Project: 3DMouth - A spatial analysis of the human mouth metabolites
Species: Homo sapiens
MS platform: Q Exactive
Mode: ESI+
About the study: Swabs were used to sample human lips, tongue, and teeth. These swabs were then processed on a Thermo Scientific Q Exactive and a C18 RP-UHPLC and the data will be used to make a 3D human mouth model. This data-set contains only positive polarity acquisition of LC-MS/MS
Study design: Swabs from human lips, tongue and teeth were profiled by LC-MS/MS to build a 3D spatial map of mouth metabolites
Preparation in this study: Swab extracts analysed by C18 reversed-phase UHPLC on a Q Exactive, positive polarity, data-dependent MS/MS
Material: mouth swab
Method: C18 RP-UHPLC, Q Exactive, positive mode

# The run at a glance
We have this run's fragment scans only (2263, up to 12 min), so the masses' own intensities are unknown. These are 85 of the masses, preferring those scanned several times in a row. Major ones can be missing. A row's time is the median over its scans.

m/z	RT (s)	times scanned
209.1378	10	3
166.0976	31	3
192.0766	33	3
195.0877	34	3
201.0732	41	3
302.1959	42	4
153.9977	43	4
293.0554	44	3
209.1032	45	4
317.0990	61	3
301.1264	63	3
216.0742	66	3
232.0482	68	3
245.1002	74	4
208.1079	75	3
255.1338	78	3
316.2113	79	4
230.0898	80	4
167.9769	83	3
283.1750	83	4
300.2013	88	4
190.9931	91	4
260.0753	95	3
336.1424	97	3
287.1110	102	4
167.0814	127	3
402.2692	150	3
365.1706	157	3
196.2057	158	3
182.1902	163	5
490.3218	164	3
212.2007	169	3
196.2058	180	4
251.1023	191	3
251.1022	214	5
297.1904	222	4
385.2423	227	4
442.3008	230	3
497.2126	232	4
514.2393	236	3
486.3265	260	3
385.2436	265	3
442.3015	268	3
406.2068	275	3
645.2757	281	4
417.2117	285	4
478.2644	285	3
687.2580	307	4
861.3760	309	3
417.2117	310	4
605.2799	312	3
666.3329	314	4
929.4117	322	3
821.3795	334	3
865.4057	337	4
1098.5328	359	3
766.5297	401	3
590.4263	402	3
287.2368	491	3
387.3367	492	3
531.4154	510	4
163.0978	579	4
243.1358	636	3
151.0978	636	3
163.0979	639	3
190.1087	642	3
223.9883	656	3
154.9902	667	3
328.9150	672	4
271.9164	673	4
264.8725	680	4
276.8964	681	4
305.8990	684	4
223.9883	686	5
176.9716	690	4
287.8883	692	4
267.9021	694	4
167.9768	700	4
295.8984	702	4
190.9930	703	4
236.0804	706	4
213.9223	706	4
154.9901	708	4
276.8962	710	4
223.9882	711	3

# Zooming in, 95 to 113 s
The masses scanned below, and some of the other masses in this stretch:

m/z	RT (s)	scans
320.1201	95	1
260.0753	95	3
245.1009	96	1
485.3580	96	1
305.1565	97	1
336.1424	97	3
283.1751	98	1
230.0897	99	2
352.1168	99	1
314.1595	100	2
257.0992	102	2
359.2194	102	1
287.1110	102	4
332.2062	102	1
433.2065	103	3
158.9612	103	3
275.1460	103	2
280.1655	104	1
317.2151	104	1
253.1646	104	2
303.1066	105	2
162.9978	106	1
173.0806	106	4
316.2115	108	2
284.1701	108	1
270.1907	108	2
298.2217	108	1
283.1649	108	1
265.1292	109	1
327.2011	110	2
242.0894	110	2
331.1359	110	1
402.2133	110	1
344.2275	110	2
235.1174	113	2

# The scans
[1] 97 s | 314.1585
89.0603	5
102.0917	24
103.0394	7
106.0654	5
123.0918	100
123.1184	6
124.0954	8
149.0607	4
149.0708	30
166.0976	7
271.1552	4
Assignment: Tentative composition C15H24NO6+. The call may need more than this one scan. Much of the strong signal is not assigned to this ion.

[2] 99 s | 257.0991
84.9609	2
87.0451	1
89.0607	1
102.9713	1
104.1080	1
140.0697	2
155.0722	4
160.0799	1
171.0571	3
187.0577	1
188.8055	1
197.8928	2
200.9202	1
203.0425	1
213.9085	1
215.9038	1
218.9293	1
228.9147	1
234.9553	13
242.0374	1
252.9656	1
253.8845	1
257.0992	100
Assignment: The ion is C10H18NaO6+. Another ion of the same compound would help confirm this.

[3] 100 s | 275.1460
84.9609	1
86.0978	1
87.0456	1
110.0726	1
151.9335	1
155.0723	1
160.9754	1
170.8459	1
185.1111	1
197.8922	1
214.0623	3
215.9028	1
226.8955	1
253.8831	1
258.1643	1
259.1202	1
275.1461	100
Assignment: Fragments with one fitting formula: 87.0456 C4H7O2+, 86.0978 C5H12N+. No confident formula. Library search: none.

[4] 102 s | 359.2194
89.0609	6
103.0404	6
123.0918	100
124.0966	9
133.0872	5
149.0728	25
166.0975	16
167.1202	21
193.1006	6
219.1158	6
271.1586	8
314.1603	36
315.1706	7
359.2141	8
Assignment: Tentative composition C18H27N6O2+. Estimated probability 0.65.
Fragment ions:
- 123.0918 = C7H11N2+
- 166.0975 = C8H12N3O+
- 314.1603 = C16H20N5O2+ (loss of C2H7N)

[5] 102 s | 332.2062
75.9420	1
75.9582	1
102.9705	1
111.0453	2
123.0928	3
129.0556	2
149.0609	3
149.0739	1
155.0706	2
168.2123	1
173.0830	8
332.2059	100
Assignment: Tentative composition C16H30NO6+. The call may need more than this one scan. Estimated probability 0.78.
Fragment ions:
- 111.0453 = C6H7O2+
- 129.0556 = C6H9O3+
- 149.0609 = C9H9O2+
- 332.2059 = precursor

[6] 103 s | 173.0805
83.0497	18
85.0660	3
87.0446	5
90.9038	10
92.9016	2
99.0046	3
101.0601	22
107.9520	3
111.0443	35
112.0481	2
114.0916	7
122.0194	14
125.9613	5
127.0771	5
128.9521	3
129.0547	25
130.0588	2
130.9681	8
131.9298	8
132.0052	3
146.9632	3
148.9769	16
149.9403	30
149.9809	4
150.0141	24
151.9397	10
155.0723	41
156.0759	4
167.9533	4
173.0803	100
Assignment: The ion is C8H13O4+. Possibly formed in the source.

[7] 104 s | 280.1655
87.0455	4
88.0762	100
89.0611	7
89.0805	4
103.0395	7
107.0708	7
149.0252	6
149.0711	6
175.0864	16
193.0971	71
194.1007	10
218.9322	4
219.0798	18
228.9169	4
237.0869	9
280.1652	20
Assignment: Tentative composition C14H22N3O3+. Estimated probability 0.52.
Fragment ions:
- 87.0455 = C4H7O2+
- 88.0762 = C4H10NO+
- 103.0395 = C4H7O3+
- 107.0708 = C4H11O3+
- 149.0711 = C8H9N2O+
- 175.0864 = C10H11N2O+
- 193.0971 = C10H13N2O2+ (loss of C4H9NO)
- 280.1652 = precursor

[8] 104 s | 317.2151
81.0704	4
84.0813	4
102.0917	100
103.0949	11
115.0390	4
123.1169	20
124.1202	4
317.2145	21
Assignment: Ion C16H30NO5+, likely [M+H]+ of C16H29NO5; structure open. What was isolated is the M+1 isotope of that ion. Estimated probability 0.84.

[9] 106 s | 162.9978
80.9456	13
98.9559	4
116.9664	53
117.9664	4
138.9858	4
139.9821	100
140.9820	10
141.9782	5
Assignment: Reads as inorganic or metal-containing ion. Estimated probability 0.80.

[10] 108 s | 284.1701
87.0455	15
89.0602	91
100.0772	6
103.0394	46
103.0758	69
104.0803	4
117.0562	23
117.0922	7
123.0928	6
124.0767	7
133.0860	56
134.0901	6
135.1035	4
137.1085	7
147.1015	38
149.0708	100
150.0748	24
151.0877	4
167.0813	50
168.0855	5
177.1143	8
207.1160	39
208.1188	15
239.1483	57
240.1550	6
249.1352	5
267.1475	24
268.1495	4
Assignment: Ion C11H26NO7+, likely [M+NH4]+ of C11H22O7; structure open. Estimated probability 0.99. Likely class: Carboxylic acids and derivatives.
Fragment ions:
- 87.0455 = C4H7O2+
- 89.0602 = C4H9O2+
- 103.0394 = C4H7O3+
- 103.0758 = C5H11O2+
- 117.0562 = C5H9O3+
- 117.0922 = C6H13O2+
- 147.1015 = C7H15O3+
- 239.1483 = C10H23O6+ (loss of CH3NO)
- 249.1352 = C11H21O6+ (loss of H2O + NH3)

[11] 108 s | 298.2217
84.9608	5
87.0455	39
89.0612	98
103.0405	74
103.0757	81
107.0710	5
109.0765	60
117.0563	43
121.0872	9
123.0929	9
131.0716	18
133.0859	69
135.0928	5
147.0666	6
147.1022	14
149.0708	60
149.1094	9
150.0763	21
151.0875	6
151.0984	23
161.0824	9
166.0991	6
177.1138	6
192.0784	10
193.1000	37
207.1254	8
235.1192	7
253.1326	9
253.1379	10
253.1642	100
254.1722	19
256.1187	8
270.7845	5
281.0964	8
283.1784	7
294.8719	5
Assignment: Tentative composition C13H32NO6+. This scan alone may not settle the call. Estimated probability 0.70.
Fragment ions:
- 87.0455 = C4H7O2+
- 89.0612 = C4H9O2+
- 103.0405 = C4H7O3+
- 103.0757 = C5H11O2+
- 107.0710 = C4H11O3+
- 117.0563 = C5H9O3+
- 121.0872 = C5H13O3+
- 131.0716 = C6H11O3+
- 147.0666 = C6H11O4+
- 147.1022 = C7H15O3+
- 161.0824 = C7H13O4+
- 253.1642 = C11H25O6+ (loss of C2H7N)

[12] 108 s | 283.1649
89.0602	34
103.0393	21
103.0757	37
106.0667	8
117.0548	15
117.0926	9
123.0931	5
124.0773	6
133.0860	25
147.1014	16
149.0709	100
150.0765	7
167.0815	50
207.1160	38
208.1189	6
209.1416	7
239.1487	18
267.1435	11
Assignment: Tentative composition C14H23N2O4+. Estimated probability 0.53.
Fragment ions:
- 103.0393 = C4H7O3+
- 103.0757 = C5H11O2+
- 106.0667 = C7H8N+
- 117.0548 = C5H9O3+
- 117.0926 = C6H13O2+
- 123.0931 = C7H11N2+
- 124.0773 = C7H10NO+
- 147.1014 = C7H15O3+
- 149.0709 = C8H9N2O+
- 167.0815 = C8H11N2O2+

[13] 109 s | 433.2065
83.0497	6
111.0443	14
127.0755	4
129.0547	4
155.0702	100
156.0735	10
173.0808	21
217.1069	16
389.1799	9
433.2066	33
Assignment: [M+H]+ of C20H32O10; best candidate, uncertain: 1,4,7,14,17,20-hexaoxacyclohexacosane-8,13,21,26-tetrone, O=C1CCCCC(=O)OCCOCCOC(=O)CCCCC(=O)OCCOCCO1. Estimated probability 0.67. Likely class: Carboxylic acids and derivatives.
Fragment ions:
- 83.0497 = C5H7O+
- 111.0443 = C6H7O2+
- 127.0755 = C7H11O2+
- 129.0547 = C6H9O3+
- 173.0808 = C8H13O4+
- 217.1069 = C10H17O5+
- 389.1799 = C18H29O9+ (loss of C2H4O)
- 433.2066 = precursor
Candidates for C20H32O10 [M+H]+, with the chance of each:
- 1,4,7,14,17,20-hexaoxacyclohexacosane-8,13,21,26-tetrone, O=C1CCCCC(=O)OCCOCCOC(=O)CCCCC(=O)OCCOCCO1, p=67%
- none of these, p=33%

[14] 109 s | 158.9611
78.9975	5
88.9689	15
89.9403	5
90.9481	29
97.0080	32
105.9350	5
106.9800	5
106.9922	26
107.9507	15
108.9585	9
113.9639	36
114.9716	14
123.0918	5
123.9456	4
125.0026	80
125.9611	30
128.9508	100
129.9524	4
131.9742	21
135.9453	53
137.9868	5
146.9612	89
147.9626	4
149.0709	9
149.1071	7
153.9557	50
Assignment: Reads as inorganic or metal-containing ion. Estimated probability 0.80.

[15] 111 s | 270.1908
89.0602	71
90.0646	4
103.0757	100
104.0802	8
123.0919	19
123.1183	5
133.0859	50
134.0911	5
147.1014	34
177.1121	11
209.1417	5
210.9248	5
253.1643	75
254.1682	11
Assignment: Best structure, with high confidence: 2,5,8,11,14-Pentaoxahexadecan-16-ol, COCCOCCOCCOCCOCCO (C11H24O6, [M+NH4]+). Estimated probability 0.93.
Fragment ions:
- 89.0602 = C4H9O2+
- 103.0757 = C5H11O2+ from *CCOCCOC
- 123.1183 = C9H15+
- 147.1014 = C7H15O3+ from *CCOCCOCCOC
- 177.1121 = C8H17O4+
- 253.1643 = C11H25O6+ (loss of NH3)
Candidates for C11H24O6 [M+NH4]+, with the chance of each:
- 2,5,8,11,14-Pentaoxahexadecan-16-ol, COCCOCCOCCOCCOCCO, p=93%
- none of these, p=7%

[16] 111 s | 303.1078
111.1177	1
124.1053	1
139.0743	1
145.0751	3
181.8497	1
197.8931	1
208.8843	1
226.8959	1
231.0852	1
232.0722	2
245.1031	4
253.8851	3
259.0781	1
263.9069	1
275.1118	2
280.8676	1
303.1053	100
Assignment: Tentative composition C12H16N4NaO4+. This scan alone may not settle the call. Estimated probability 0.71.
Fragment ions:
- 111.1177 = C8H15+
- 231.0852 = C9H12N4NaO2+ (loss of C3H4O2)
- 232.0722 = C11H10N3O3+
- 275.1118 = C11H16N4NaO3+ (loss of CO)
- 303.1053 = precursor

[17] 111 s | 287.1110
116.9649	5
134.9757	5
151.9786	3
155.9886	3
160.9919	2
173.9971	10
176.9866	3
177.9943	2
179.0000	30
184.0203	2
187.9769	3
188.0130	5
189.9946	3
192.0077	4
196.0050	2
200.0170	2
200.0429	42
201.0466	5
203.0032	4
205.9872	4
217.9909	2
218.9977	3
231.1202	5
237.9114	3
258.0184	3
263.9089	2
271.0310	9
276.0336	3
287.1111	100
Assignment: Tentative composition C12H16N4NaO3+. Another ion of the same compound would help confirm this.

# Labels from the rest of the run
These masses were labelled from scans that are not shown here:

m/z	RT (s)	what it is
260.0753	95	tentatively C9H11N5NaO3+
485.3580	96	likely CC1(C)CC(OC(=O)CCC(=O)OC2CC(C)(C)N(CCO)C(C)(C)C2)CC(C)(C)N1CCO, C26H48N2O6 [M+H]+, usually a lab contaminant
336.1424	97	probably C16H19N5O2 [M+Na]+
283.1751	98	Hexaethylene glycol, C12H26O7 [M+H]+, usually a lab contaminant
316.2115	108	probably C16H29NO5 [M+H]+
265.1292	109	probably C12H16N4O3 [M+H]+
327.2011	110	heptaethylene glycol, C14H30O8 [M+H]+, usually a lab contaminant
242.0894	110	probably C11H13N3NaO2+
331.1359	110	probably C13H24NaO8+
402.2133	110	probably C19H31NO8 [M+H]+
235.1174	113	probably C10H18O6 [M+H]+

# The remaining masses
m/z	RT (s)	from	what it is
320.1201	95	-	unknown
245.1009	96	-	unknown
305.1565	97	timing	probably [M+Na]+ of the molecule that gives 283.1751 (Hexaethylene glycol), usually a lab contaminant
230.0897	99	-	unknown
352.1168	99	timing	probably [M+K]+ of the molecule that gives 336.1424 (C16H19N5O2)
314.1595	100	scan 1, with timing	tentatively C15H24NO6+ (the spectrum may be mixed), though it may just be [M+H]+ of the molecule that gives 336.1424 (C16H19N5O2)
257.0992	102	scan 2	probably C10H18NaO6+
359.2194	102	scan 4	tentatively C18H27N6O2+
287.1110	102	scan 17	tentatively C12H16N4NaO3+
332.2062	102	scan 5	tentatively C16H30NO6+
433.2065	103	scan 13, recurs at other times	tentatively 1,4,7,14,17,20-hexaoxacyclohexacosane-8,13,21,26-tetrone, C20H32O10 [M+H]+, usually a lab contaminant (perhaps background, or a peak's tail)
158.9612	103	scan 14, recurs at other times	probably an inorganic or metal-containing ion (perhaps background, or a peak's tail)
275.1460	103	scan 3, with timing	probably [M+Na]+ of the molecule that gives 270.1907 (2,5,8,11,14-Pentaoxahexadecan-16-ol), usually a lab contaminant
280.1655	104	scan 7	tentatively C14H22N3O3+
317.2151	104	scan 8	perhaps an isotope peak of C16H30NO5+
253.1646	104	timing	probably [M+H]+ of the molecule that gives 270.1907 (2,5,8,11,14-Pentaoxahexadecan-16-ol), usually a lab contaminant
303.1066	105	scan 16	tentatively C12H16N4NaO4+
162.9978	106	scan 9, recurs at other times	probably an inorganic or metal-containing ion (perhaps background, or a peak's tail)
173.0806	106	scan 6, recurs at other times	probably C8H13O4+ (perhaps background, or a peak's tail)
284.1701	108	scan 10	probably C11H22O7 [M+NH4]+
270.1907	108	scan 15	2,5,8,11,14-Pentaoxahexadecan-16-ol, C11H24O6 [M+NH4]+, usually a lab contaminant
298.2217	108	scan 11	tentatively C13H32NO6+
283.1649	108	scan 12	tentatively C14H23N2O4+
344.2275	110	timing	probably [M+NH4]+ of the molecule that gives 327.2011 (heptaethylene glycol), usually a lab contaminant

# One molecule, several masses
- At 97 s, 2 masses probably come from one molecule, C16H19N5O2: 336.1424 [M+Na]+ and 352.1168 [M+K]+.
- At 98 s, 2 masses probably come from one molecule, Hexaethylene glycol (C12H26O7), usually a lab contaminant: 283.1751 [M+H]+ and 305.1565 [M+Na]+.
- At 108 s, 3 masses probably come from one molecule, 2,5,8,11,14-Pentaoxahexadecan-16-ol (C11H24O6), usually a lab contaminant: 270.1907 [M+NH4]+, 253.1646 [M+H]+ and 275.1460 [M+Na]+.
- At 110 s, 2 masses probably come from one molecule, heptaethylene glycol (C14H30O8), usually a lab contaminant: 327.2011 [M+H]+ and 344.2275 [M+NH4]+.